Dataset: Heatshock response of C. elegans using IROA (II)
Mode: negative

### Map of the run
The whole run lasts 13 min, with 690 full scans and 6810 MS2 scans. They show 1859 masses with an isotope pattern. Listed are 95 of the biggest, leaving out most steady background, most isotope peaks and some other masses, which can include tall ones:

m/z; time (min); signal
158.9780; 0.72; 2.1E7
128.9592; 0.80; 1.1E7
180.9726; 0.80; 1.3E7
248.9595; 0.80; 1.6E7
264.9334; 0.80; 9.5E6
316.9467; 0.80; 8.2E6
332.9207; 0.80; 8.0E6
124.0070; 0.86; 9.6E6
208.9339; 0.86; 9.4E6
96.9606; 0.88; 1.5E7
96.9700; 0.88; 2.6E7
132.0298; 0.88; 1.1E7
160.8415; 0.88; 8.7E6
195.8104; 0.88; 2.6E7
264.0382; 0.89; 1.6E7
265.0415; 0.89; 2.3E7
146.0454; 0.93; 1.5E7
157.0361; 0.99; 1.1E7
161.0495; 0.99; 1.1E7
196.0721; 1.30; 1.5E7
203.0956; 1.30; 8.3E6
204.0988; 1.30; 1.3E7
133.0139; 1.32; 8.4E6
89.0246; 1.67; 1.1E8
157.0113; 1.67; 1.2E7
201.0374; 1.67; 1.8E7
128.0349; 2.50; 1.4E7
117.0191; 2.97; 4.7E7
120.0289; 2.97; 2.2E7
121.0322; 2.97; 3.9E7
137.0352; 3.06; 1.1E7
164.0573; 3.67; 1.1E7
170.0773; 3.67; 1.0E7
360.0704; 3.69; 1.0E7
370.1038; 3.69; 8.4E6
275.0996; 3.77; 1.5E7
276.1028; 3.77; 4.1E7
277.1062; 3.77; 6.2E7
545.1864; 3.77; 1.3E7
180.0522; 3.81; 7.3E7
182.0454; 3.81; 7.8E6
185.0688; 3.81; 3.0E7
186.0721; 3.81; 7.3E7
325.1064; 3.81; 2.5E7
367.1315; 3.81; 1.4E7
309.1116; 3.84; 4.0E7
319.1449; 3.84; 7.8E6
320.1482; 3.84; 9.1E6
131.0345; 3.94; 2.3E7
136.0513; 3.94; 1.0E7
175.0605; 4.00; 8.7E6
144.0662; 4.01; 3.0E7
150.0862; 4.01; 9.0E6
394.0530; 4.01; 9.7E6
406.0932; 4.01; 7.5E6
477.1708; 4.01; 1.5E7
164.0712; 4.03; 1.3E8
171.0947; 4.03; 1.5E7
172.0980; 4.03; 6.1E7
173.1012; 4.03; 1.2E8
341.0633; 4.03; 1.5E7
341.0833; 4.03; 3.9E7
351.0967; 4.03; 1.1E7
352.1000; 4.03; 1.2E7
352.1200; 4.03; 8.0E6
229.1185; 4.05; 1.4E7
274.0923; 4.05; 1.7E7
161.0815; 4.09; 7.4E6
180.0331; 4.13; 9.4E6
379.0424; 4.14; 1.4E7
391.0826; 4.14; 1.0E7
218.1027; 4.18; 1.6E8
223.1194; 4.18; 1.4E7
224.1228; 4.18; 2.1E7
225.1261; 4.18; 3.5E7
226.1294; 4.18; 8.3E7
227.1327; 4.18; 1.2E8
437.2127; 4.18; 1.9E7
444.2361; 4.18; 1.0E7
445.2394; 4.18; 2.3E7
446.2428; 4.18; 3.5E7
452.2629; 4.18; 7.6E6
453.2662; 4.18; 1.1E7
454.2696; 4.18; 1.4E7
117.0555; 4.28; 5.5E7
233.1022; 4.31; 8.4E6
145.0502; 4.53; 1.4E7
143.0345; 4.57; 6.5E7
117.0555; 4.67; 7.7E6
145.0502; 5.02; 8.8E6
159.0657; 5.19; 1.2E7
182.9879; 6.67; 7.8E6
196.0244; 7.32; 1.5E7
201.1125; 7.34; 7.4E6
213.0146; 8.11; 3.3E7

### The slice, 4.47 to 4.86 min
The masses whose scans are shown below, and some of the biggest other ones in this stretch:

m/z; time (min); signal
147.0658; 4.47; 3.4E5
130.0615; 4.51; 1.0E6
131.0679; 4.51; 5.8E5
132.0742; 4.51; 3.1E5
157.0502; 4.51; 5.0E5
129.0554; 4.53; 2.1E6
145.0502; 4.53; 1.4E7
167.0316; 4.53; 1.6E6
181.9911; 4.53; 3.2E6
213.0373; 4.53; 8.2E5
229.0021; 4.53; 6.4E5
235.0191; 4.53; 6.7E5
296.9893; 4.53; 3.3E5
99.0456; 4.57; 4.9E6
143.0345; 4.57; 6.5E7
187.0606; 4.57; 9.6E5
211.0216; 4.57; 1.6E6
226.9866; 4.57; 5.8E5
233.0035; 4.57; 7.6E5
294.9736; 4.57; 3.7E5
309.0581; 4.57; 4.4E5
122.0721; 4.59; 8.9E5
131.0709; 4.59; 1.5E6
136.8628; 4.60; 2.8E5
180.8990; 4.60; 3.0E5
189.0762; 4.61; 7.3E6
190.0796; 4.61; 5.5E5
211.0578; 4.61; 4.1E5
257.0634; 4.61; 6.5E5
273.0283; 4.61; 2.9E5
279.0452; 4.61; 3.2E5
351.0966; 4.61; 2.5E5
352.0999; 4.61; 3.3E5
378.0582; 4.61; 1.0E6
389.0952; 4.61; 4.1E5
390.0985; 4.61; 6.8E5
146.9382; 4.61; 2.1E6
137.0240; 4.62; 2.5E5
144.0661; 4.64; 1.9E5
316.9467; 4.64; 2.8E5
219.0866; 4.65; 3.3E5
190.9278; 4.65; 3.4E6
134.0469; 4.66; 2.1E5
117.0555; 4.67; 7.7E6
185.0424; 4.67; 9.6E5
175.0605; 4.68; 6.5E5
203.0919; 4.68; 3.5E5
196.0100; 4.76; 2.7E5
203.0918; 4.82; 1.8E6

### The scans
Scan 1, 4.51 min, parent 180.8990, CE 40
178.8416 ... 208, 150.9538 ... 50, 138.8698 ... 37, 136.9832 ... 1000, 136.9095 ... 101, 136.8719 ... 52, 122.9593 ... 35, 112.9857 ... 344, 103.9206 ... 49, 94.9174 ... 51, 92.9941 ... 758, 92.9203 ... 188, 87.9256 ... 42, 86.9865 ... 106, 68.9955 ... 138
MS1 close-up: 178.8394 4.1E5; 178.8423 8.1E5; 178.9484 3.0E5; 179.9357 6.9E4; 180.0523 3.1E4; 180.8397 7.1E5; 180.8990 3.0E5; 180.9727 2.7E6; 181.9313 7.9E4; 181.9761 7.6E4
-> Likely inorganic or metal-containing ion. Confidence 0.80. The spectrum may be mixed.

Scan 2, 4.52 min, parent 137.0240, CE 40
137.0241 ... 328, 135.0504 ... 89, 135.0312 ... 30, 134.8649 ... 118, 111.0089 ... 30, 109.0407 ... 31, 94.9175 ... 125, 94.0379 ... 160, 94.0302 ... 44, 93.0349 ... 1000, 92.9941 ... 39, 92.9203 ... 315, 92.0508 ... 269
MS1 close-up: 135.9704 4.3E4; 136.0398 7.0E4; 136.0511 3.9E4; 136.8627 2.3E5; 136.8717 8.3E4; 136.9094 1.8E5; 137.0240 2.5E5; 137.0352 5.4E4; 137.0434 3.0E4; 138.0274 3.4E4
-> Ion C7H5O3-, likely [M-H]- of C7H6O3; structure open. Confidence 0.97.
Assigned peaks:
93.0349 = C6H5O- (CO2 lost)
137.0241 = precursor
Candidates for C7H6O3 [M-H]-, with the chance of each:
19% Salicylic acid, O=C(O)c1ccccc1O
18% 4-oxocyclohexa-2,5-diene-1-carboxylic acid, O=C1C=CC(C(=O)O)C=C1
4% 3-hydroxybenzoic acid, O=C(O)c1cccc(O)c1
59% something else

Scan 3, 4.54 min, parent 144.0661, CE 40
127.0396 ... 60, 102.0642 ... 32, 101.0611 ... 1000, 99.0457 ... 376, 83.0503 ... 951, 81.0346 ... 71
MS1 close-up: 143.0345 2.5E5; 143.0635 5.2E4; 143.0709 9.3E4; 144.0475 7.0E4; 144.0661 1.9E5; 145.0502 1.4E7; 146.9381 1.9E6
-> Tentatively adipamic acid, NC(=O)CCCCC(=O)O (C6H11NO3, [M-H]-). Confidence 0.63.
Assigned peaks:
81.0346 = C5H5O- (CH5NO2 lost)
83.0503 = C5H7O- (CH3NO2 lost)
99.0457 = C5H7O2- (CH3NO lost)
101.0611 = C5H9O2- (HNCO lost)
127.0396 = C6H7O3- (NH3 lost)
Candidates for C6H11NO3 [M-H]-, with the chance of each:
63% adipamic acid, NC(=O)CCCCC(=O)O
37% something else

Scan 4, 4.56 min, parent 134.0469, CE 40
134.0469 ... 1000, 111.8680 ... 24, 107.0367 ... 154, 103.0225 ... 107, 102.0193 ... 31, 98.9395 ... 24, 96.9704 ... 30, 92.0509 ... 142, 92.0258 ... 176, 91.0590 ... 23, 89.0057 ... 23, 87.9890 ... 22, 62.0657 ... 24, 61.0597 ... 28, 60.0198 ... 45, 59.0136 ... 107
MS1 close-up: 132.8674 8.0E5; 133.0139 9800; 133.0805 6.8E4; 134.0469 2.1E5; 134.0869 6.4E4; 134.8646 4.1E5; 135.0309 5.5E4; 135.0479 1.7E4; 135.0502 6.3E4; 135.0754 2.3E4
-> Losses from the precursor: HCN to 107.0367.

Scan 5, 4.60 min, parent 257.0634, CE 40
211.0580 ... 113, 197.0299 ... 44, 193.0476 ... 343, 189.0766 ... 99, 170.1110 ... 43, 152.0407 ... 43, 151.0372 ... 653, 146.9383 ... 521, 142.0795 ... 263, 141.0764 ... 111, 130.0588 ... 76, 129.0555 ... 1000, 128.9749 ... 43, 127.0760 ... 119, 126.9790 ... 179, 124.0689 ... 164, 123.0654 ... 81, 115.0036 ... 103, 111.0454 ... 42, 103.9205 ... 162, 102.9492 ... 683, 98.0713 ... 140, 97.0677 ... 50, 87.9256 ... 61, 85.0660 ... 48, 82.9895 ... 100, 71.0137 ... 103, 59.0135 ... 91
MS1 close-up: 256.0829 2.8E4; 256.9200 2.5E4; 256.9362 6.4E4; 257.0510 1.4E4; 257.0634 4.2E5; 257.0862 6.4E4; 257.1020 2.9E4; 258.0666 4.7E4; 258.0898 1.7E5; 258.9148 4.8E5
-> Best ion formula, uncertain: C9H12F3O5-. This ion alone may not settle the call. Confidence 0.89.
Assigned peaks:
59.0135 = C2H3O2-
71.0137 = C3H3O2-
85.0660 = C5H9O-
115.0036 = C4H3O4-
123.0654 = C4H11O4-
124.0689 = C8H9F-•
127.0760 = C7H11O2-
129.0555 = C6H9O3-
151.0372 = C6H6F3O-
193.0476 = C8H8F3O2- (CH2O2 + H2O lost)
211.0580 = C8H10F3O3- (CH2O2 lost)

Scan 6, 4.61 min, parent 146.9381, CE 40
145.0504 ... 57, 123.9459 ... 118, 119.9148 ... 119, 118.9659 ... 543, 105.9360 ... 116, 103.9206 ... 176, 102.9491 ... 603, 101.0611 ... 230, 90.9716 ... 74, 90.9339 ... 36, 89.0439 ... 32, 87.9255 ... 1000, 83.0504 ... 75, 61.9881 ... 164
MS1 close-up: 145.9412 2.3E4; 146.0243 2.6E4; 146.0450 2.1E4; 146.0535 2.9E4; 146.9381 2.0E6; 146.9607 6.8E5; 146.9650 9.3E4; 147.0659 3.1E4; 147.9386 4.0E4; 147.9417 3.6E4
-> Likely inorganic or metal-containing ion. Confidence 0.80.

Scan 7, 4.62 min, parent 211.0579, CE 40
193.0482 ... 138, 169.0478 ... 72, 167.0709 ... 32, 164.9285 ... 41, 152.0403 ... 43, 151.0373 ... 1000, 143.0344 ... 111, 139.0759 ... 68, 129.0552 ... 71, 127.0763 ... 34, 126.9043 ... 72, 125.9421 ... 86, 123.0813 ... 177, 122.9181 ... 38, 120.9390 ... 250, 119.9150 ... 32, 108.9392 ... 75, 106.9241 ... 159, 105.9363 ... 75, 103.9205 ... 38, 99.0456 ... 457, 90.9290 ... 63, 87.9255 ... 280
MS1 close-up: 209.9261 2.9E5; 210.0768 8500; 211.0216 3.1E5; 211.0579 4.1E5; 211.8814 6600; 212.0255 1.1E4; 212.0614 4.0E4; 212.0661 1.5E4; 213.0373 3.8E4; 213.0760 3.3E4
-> Appears at about the same time as scan 5, and together they fit one molecule, C8H11F3O3, as [M+HCOO]- there and [M-H]- here. From this scan alone: Best ion formula, uncertain: C8H12NaO5-. This ion alone may not settle the call. Confidence 0.87.
Assigned peaks:
99.0456 = C5H7O2-
129.0552 = C6H9O3- (C2H3NaO2 lost)
143.0344 = C6H7O4- (C2H5NaO lost)
151.0373 = C6H8NaO3- (C2H4O2 lost)
169.0478 = C6H10NaO4- (C2H2O lost)
193.0482 = C8H10NaO4- (H2O lost)

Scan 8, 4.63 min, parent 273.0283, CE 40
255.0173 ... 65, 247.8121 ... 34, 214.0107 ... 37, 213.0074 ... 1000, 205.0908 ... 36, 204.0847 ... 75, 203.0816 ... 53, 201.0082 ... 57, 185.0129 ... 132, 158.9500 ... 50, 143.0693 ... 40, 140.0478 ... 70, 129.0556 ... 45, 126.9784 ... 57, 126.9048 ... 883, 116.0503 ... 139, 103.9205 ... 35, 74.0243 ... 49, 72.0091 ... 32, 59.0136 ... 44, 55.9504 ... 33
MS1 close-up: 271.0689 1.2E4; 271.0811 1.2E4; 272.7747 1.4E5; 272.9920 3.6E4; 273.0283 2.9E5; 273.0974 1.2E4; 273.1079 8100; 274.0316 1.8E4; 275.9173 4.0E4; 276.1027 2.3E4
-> Losses from the precursor: C2H4O2 to 213.0074.

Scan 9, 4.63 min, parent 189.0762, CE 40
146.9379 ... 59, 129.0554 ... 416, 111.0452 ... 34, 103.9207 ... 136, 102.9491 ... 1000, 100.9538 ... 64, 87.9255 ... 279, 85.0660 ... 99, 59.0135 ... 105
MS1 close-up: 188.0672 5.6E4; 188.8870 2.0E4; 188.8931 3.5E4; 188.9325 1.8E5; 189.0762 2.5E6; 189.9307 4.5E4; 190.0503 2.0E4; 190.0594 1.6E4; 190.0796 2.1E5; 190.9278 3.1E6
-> The ion is C8H13O5-. A better scan would help confirm this. Some main peaks are unassigned, so the spectrum may be mixed.

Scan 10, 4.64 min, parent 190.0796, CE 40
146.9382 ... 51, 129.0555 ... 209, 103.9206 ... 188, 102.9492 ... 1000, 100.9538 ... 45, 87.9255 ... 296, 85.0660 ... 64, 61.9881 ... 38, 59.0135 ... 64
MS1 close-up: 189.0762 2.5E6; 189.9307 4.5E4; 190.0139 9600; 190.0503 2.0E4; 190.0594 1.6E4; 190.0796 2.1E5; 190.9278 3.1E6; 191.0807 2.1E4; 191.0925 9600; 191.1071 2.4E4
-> The ion is C8H13O5-. The selected precursor is its M+1 isotope peak.

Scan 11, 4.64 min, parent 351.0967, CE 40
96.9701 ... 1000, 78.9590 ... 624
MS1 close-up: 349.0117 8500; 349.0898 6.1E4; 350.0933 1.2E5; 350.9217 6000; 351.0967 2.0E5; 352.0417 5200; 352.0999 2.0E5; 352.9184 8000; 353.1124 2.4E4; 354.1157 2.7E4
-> Unknown.

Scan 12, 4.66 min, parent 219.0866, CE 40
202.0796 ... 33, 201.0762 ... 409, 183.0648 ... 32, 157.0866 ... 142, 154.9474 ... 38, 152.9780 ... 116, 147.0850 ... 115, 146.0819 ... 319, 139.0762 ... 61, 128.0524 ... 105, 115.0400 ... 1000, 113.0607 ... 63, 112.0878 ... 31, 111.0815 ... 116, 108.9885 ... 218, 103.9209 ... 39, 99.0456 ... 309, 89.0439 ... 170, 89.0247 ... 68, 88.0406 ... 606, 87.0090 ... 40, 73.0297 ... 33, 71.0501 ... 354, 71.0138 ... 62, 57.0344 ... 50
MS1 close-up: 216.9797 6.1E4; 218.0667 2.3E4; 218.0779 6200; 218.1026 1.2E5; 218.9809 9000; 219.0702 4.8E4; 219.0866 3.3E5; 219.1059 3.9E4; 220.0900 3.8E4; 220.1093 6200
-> The ion is C9H15O6-. Confidence 1.00.
Assigned peaks:
57.0344 = C3H5O-
71.0138 = C3H3O2-
71.0501 = C4H7O-
89.0247 = C3H5O3-
99.0456 = C5H7O2-
111.0815 = C7H11O-
113.0607 = C6H9O2-
115.0400 = C5H7O3-
139.0762 = C8H11O2- (CH4O4 lost)
157.0866 = C8H13O3- (CH2O3 lost)
201.0762 = C9H13O5- (H2O lost)

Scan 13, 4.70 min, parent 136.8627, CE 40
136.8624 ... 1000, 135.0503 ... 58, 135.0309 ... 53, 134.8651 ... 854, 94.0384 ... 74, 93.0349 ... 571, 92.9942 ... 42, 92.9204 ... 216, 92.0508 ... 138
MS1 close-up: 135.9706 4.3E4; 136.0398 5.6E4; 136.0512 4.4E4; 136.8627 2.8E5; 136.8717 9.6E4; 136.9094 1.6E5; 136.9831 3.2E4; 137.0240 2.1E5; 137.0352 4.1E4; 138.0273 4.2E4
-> Likely inorganic or metal-containing ion. Confidence 0.80. The spectrum may be mixed.

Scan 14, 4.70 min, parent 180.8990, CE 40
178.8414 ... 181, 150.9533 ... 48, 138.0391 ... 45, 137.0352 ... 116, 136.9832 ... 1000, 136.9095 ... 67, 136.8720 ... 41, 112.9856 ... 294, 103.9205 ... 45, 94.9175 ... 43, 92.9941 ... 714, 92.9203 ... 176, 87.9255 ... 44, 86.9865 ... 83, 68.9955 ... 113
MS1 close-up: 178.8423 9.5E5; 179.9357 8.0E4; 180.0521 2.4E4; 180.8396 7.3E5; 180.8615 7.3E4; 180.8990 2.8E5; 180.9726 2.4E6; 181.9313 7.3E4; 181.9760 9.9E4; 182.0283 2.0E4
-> Likely inorganic or metal-containing ion. Confidence 0.80. The spectrum may be mixed.

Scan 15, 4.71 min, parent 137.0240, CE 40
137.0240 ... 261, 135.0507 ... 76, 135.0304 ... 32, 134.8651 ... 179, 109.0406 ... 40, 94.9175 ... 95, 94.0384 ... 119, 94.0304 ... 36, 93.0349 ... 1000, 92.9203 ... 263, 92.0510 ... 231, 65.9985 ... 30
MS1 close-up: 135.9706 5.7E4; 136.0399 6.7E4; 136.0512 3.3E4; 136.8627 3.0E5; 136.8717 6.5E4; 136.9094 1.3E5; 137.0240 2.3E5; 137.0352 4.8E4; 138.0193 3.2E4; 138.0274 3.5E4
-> Ion C7H5O3-, likely [M-H]- of C7H6O3; structure open. Confidence 0.98.
Assigned peaks:
93.0349 = C6H5O- (CO2 lost)
137.0240 = precursor
Candidates for C7H6O3 [M-H]-, with the chance of each:
19% Salicylic acid, O=C(O)c1ccccc1O
18% 4-oxocyclohexa-2,5-diene-1-carboxylic acid, O=C1C=CC(C(=O)O)C=C1
4% 3-hydroxybenzoic acid, O=C(O)c1cccc(O)c1
59% something else

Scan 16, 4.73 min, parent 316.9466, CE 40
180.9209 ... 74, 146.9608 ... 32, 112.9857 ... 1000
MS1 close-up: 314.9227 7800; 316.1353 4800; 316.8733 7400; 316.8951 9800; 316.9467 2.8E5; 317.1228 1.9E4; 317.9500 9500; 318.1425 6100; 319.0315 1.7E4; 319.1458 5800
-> Likely inorganic or metal-containing ion. Confidence 0.80.

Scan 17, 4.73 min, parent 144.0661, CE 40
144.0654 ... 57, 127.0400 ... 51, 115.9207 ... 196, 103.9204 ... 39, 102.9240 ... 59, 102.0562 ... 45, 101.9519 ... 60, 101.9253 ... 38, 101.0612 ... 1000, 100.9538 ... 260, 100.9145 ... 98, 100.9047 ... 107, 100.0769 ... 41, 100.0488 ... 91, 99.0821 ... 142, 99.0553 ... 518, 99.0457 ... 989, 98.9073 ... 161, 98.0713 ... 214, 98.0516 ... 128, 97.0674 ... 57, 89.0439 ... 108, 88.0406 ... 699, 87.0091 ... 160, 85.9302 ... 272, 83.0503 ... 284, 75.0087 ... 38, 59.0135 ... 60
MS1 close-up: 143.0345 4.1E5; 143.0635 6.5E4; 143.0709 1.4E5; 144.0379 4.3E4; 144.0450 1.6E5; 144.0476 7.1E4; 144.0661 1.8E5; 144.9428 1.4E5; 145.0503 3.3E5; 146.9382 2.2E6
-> Losses from the precursor: HNCO to 101.0612, CH3NO to 99.0457. The spectrum may be mixed.

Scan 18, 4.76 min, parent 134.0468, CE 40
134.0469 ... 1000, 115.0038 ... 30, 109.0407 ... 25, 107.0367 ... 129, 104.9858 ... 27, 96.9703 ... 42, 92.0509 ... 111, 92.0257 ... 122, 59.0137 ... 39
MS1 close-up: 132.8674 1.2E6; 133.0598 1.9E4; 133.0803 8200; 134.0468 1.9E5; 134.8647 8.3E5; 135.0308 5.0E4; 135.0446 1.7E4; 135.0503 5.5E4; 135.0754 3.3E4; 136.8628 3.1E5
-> Losses from the precursor: HCN to 107.0367.

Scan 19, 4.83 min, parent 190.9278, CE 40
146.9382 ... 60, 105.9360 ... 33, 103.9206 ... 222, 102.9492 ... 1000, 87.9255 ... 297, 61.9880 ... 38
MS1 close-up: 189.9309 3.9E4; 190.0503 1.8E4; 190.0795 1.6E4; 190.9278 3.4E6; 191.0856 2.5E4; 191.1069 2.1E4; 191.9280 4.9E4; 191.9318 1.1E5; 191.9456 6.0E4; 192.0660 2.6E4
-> Likely inorganic or metal-containing ion. Confidence 0.80.

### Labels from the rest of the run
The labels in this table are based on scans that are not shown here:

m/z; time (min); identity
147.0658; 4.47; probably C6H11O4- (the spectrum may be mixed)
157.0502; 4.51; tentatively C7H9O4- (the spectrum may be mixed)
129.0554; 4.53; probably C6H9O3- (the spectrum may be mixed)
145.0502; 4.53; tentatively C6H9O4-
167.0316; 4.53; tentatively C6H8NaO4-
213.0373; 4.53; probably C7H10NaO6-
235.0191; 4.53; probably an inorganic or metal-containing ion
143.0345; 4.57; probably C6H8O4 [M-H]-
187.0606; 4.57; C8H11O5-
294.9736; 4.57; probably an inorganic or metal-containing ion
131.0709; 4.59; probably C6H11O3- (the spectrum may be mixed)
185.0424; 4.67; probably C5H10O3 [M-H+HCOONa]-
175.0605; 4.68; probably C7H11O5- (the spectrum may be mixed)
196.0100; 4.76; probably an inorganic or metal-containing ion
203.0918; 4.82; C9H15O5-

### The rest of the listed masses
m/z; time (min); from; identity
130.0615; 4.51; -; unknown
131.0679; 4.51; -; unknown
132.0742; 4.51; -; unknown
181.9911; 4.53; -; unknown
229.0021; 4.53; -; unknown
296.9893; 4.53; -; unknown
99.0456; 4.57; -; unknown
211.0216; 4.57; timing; probably [M-H+HCOONa]- of the molecule that gives 143.0345 (C6H8O4)
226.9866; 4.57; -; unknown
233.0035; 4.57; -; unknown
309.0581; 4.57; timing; probably [2M+Na-2H]- of the molecule that gives 143.0345 (C6H8O4)
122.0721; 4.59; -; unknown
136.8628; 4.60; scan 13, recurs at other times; probably an inorganic or metal-containing ion (perhaps background, or a peak's tail)
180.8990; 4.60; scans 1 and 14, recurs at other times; probably an inorganic or metal-containing ion (perhaps background, or a peak's tail)
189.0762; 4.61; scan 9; probably C8H13O5- (the spectrum may be mixed)
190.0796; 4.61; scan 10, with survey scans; probably an isotope peak of 189.0762
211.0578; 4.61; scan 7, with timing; tentatively C8H12NaO5-, though it may just be [M-H]- of the molecule that gives 257.0634 (tentatively C8H11F3O3)
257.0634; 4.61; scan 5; tentatively C9H12F3O5-, which with 279.0452 fits [M+HCOO]- of C8H11F3O3
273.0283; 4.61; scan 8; unknown
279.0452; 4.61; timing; probably [M-H+HCOONa]- of the molecule that gives 257.0634 (tentatively C8H11F3O3)
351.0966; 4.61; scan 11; unknown
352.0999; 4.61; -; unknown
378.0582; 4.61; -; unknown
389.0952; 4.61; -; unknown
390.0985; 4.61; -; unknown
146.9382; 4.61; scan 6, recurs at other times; probably an inorganic or metal-containing ion (perhaps background, or a peak's tail)
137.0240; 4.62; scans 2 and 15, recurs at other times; probably C7H6O3 [M-H]- (perhaps background, or a peak's tail)
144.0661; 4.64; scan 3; tentatively adipamic acid, C6H11NO3 [M-H]-
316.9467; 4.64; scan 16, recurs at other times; probably an inorganic or metal-containing ion (perhaps background, or a peak's tail)
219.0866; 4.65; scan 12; C9H15O6-
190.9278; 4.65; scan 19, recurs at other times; probably an inorganic or metal-containing ion (perhaps background, or a peak's tail)
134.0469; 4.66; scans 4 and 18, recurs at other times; unknown (perhaps background, or a peak's tail)
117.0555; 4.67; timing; probably [M-H]- of the molecule that gives 185.0424 (C5H10O3)
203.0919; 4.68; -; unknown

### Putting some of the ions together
- At 4.57 min, 3 masses probably come from one molecule, C6H8O4: 143.0345 [M-H]-, 211.0216 [M-H+HCOONa]- and 309.0581 [2M+Na-2H]-.
- At 4.61 min, 2 masses probably come from one molecule, C8H11F3O3: 257.0634 [M+HCOO]- and 279.0452 [M-H+HCOONa]-.
- At 4.67 min, 2 masses probably come from one molecule, C5H10O3: 185.0424 [M-H+HCOONa]- and 117.0555 [M-H]-.